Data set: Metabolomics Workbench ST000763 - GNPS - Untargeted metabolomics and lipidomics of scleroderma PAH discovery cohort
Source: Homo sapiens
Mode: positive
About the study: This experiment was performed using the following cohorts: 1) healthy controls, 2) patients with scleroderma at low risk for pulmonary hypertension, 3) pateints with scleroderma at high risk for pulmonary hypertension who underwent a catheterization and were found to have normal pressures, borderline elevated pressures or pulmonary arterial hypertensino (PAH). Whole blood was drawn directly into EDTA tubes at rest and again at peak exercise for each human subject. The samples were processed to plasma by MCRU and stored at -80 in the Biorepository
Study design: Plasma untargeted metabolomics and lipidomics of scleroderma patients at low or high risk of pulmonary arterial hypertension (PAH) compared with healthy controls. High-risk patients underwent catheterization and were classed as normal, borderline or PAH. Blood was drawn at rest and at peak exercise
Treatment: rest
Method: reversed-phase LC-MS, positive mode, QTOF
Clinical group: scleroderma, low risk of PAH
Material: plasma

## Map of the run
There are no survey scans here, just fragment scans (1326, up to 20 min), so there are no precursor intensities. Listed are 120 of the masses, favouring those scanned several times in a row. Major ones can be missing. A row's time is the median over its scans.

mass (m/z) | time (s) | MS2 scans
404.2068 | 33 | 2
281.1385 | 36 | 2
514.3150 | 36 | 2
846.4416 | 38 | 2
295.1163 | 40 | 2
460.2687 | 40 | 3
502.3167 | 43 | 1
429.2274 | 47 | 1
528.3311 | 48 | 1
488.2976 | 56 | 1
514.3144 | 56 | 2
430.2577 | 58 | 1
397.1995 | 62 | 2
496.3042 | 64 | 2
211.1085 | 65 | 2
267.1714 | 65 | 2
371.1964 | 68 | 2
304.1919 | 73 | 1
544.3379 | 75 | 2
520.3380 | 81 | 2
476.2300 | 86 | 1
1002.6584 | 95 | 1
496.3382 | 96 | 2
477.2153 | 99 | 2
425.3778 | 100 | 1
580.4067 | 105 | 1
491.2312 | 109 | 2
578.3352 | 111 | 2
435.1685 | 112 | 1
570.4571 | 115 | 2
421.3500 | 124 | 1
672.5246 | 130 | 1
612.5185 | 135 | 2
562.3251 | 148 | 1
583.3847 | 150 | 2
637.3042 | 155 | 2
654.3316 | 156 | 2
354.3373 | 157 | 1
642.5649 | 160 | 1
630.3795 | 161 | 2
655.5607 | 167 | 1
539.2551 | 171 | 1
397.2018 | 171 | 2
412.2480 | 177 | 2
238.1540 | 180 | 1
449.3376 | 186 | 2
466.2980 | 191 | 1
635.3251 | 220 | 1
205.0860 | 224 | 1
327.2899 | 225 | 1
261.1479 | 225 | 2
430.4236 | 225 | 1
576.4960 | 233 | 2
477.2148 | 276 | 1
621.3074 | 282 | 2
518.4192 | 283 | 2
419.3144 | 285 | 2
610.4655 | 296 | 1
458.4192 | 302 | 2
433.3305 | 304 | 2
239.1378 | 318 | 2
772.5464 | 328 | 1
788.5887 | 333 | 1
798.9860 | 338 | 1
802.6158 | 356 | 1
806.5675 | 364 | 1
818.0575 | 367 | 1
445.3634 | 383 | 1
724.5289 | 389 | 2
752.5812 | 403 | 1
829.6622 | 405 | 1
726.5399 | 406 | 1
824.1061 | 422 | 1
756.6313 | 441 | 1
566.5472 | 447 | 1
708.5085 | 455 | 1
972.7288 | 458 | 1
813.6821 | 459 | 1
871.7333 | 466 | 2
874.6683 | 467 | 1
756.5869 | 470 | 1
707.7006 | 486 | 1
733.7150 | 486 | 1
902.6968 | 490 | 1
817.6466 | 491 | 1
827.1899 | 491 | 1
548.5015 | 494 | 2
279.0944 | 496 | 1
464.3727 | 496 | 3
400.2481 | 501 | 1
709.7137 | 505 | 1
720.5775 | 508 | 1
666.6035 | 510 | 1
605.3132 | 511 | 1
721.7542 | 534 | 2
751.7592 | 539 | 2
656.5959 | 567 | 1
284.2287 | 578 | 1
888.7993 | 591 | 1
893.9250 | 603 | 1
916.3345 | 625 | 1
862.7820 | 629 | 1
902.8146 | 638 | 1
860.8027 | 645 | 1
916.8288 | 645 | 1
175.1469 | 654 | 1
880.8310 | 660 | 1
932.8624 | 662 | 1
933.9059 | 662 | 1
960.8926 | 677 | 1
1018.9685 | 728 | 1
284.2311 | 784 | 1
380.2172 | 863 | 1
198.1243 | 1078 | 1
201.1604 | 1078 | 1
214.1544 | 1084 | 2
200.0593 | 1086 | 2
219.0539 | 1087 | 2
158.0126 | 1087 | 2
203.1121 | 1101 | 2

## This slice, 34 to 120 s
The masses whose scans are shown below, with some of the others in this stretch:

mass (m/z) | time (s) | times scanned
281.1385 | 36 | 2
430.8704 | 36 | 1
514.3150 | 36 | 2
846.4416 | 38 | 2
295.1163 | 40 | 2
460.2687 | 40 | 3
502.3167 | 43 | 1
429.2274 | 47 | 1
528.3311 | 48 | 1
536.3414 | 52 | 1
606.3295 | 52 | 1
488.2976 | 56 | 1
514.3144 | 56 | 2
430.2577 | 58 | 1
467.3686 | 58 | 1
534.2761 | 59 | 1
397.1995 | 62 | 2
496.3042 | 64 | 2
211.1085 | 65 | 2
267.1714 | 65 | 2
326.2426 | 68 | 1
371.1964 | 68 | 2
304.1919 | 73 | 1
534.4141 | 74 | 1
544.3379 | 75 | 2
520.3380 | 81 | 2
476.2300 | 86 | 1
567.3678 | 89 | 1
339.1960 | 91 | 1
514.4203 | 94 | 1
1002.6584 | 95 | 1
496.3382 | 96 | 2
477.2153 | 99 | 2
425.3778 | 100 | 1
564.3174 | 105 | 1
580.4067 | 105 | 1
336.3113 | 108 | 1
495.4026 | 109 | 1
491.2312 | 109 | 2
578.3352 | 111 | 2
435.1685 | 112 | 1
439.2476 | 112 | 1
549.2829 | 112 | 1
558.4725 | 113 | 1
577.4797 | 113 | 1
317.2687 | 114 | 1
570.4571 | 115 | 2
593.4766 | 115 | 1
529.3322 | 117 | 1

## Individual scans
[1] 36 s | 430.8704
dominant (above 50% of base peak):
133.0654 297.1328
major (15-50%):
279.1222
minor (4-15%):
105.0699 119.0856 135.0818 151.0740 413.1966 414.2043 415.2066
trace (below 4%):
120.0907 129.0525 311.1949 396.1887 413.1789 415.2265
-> By mass alone: 119.0856 C9H11+, 105.0699 C8H9+. Formula: undetermined. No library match.

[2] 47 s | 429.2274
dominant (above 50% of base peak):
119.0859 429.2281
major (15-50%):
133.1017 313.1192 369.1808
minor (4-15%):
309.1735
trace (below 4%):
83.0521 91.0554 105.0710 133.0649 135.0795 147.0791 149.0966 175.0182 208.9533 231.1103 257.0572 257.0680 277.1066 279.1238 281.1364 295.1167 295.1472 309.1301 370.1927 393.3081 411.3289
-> By mass alone: 133.1017 C10H13+, 119.0859 C9H11+. Formula: undetermined. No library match.

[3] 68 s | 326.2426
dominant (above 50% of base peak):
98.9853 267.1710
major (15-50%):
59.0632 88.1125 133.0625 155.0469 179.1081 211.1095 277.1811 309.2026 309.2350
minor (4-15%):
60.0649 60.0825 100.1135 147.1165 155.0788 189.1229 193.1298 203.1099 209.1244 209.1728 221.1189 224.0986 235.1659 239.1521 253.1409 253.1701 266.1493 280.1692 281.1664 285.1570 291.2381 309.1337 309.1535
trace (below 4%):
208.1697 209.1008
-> Losses from the precursor: C3H9N to 267.1710. By mass alone: 147.1165 C11H15+, 88.1125 C5H14N+. Formula: undetermined. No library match.

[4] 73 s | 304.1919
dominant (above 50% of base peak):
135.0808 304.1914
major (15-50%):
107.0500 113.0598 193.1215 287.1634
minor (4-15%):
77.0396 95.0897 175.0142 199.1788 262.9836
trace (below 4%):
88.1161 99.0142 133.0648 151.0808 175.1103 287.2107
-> Best ion formula, uncertain: C18H26NO3+.
Fragment ions:
- 304.1914 = C18H26NO3+ precursor
- 287.1634 = C18H23O3+
- 193.1215 = C12H17O2+
- 135.0808 = C9H11O+
- 113.0598 = C6H9O2+
- 107.0500 = C7H7O+
- 77.0396 = C6H5+
Chance of each structure for C18H22O3 [M+NH4]+:
- 0.18 4-[2-[4-(2-hydroxypropoxy)phenyl]propan-2-yl]phenol, CC(O)COc1ccc(C(C)(C)c2ccc(O)cc2)cc1
- 0.82 not listed

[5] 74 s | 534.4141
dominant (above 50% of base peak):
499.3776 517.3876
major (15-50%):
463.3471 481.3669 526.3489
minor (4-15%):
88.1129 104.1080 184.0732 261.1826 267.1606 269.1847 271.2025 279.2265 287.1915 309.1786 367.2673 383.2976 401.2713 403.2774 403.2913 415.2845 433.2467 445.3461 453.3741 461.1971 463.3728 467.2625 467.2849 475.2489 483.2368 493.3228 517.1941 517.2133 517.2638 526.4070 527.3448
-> Best ion formula, uncertain: C32H56NO5+.
Fragment ions:
- 517.3876 = C32H53O5+
- 499.3776 = C32H51O4+
- 481.3669 = C32H49O3+
- 453.3741 = C31H49O2+
- 445.3461 = C32H45O+
- 267.1606 = C15H23O4+
- 104.1080 = C5H14NO+
- 88.1129 = C5H14N+

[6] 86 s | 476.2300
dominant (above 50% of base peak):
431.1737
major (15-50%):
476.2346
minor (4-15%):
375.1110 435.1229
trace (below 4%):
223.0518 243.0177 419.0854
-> Losses from the precursor: C2H7N to 431.1737. Tentative formulas, best first: C22H38NO8S+, score 0.18. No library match.

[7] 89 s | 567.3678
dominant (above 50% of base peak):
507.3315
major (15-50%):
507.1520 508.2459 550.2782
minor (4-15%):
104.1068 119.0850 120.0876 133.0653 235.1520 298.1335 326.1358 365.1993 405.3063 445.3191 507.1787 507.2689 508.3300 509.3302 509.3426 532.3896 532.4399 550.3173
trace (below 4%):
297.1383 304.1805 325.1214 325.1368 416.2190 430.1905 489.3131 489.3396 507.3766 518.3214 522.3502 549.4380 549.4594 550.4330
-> By mass alone: 119.0850 C9H11+, 104.1068 C5H14NO+. Formula: undetermined. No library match.

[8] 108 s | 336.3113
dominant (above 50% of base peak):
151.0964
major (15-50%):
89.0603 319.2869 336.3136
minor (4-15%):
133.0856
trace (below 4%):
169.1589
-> Likely Triethylene Glycol Monododecyl Ether, CCCCCCCCCCCCOCCOCCOCCO or a close isomer (C18H38O4, [M+NH4]+).
Fragment ions:
- 336.3136 = C18H42NO4+ precursor
- 151.0964 = C6H15O4+

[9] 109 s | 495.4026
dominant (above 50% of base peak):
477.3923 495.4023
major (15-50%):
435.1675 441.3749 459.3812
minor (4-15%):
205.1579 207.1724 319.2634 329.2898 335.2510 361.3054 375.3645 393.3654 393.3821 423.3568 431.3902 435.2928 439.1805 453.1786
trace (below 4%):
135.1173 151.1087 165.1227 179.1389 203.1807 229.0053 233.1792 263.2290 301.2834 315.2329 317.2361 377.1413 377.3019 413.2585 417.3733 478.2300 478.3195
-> Best ion formula, uncertain: C30H55O5+. This scan alone may not settle the call.
Fragment ions:
- 495.4023 = C30H55O5+ precursor
- 477.3923 = C30H53O4+
- 459.3812 = C30H51O3+
- 441.3749 = C30H49O2+
- 431.3902 = C29H51O2+
- 375.3645 = C26H47O+
- 319.2634 = C21H35O2+
- 205.1579 = C14H21O+
- 135.1173 = C10H15+

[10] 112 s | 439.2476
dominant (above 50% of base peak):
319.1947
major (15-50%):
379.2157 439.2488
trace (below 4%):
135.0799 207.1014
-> Formula: undetermined. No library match.

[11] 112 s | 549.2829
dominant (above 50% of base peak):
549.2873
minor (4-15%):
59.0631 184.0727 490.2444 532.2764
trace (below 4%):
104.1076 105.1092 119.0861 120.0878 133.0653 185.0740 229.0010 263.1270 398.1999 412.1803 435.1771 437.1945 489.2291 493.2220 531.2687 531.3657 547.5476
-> By mass alone: 119.0861 C9H11+, 104.1076 C5H14NO+. Formula: undetermined. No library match.

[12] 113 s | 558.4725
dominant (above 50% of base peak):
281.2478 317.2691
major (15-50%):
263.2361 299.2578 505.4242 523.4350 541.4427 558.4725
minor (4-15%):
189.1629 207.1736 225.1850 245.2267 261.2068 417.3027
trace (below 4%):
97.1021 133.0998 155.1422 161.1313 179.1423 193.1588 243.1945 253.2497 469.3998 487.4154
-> Best ion formula, uncertain: C32H64NO6+.
Fragment ions:
- 558.4725 = C32H64NO6+ precursor
- 523.4350 = C32H59O5+
- 505.4242 = C32H57O4+
- 317.2691 = C18H37O4+
- 299.2578 = C18H35O3+
- 281.2478 = C18H33O2+
- 263.2361 = C18H31O+
- 261.2068 = C14H29O4+
- 245.2267 = C18H29+
- 225.1850 = C14H25O2+
- 207.1736 = C14H23O+
- 189.1629 = C14H21+

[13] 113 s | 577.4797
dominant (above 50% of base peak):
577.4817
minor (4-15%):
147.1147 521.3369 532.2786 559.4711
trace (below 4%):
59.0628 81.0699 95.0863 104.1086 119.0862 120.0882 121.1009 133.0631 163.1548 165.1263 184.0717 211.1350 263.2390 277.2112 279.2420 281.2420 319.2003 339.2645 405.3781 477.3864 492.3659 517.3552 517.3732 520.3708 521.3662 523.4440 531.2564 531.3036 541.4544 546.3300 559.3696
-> Best ion formula, uncertain: C36H65O5+.

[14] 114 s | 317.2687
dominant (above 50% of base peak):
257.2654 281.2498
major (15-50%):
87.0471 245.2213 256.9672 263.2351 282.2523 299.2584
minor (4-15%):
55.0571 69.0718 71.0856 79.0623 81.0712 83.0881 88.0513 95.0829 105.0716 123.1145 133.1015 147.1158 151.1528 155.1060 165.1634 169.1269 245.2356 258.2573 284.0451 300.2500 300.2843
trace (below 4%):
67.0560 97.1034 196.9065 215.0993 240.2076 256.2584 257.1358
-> Best ion formula, uncertain: C18H37O4+.

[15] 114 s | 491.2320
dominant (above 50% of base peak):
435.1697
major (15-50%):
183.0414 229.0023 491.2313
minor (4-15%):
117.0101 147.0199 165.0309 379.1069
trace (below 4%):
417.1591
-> Best ion formula, uncertain: C23H41O7P2+. Class: Benzene and substituted derivatives.
Fragment ions:
- 491.2313 = C23H41O7P2+ precursor
- 435.1697 = C19H33O7P2+
- 379.1069 = C15H25O7P2+
- 229.0023 = C5H11O6P2+
- 165.0309 = C5H10O4P+
- 147.0199 = C5H8O3P+

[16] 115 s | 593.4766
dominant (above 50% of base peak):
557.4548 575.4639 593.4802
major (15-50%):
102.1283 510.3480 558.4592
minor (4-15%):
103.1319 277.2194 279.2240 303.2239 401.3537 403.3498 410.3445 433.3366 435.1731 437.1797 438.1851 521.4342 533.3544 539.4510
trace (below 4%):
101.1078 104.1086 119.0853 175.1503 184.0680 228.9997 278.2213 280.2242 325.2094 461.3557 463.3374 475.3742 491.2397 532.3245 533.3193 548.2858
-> Best ion formula, uncertain: C36H65O6+.
Fragment ions:
- 593.4802 = C36H65O6+ precursor
- 575.4639 = C36H63O5+
- 557.4548 = C36H61O4+
- 521.4342 = C36H57O2+

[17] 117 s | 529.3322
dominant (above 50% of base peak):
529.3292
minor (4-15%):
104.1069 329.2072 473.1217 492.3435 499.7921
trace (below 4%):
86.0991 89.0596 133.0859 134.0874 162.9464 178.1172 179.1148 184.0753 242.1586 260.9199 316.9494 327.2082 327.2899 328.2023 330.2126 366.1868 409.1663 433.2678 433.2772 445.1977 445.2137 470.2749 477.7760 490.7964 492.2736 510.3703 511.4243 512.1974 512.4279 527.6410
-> By mass alone: 104.1069 C5H14NO+, 89.0596 C4H9O2+. Formula: undetermined. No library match.

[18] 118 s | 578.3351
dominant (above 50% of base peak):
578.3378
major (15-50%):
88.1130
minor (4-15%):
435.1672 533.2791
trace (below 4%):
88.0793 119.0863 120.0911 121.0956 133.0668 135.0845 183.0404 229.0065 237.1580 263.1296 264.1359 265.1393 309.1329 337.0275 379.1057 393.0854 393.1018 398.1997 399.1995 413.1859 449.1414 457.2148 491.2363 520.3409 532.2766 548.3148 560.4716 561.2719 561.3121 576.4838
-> Losses from the precursor: C2H7N to 533.2791. By mass alone: 119.0863 C9H11+, 88.1130 C5H14N+. Formula: undetermined. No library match.

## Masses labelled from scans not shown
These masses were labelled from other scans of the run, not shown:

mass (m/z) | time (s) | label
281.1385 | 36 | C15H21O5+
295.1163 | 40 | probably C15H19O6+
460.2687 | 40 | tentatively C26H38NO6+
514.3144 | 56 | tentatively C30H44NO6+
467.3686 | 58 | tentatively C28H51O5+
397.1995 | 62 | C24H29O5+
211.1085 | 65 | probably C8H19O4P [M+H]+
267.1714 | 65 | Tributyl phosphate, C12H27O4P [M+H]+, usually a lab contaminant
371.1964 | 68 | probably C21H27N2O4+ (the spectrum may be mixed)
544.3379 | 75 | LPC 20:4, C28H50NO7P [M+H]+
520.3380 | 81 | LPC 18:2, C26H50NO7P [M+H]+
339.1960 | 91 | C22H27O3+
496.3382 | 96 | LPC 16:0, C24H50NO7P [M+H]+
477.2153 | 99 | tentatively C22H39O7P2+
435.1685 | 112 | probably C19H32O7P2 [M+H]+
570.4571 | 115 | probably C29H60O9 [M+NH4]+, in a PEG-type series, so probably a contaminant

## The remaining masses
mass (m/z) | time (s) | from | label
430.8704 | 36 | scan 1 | unknown
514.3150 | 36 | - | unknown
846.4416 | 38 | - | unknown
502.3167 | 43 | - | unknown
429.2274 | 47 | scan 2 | unknown
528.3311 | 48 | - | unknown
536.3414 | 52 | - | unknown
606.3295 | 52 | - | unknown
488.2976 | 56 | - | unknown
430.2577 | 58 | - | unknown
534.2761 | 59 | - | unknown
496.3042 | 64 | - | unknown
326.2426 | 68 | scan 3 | unknown
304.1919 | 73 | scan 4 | tentatively C18H26NO3+
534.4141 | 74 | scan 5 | tentatively C32H56NO5+
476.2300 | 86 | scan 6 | unknown
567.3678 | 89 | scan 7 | unknown
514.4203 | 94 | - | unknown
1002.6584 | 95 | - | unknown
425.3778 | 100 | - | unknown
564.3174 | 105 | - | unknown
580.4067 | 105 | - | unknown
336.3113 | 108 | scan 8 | likely Triethylene Glycol Monododecyl Ether or an isomer, C18H38O4 [M+NH4]+, usually a lab contaminant
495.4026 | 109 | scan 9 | tentatively C30H55O5+
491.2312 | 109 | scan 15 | tentatively C23H41O7P2+
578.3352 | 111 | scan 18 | unknown
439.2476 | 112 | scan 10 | unknown
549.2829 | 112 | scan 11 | unknown
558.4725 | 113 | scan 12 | tentatively C32H64NO6+
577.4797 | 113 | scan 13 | tentatively C36H65O5+
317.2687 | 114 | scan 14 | tentatively C18H37O4+
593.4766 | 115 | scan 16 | tentatively C36H65O6+
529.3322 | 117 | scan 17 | unknown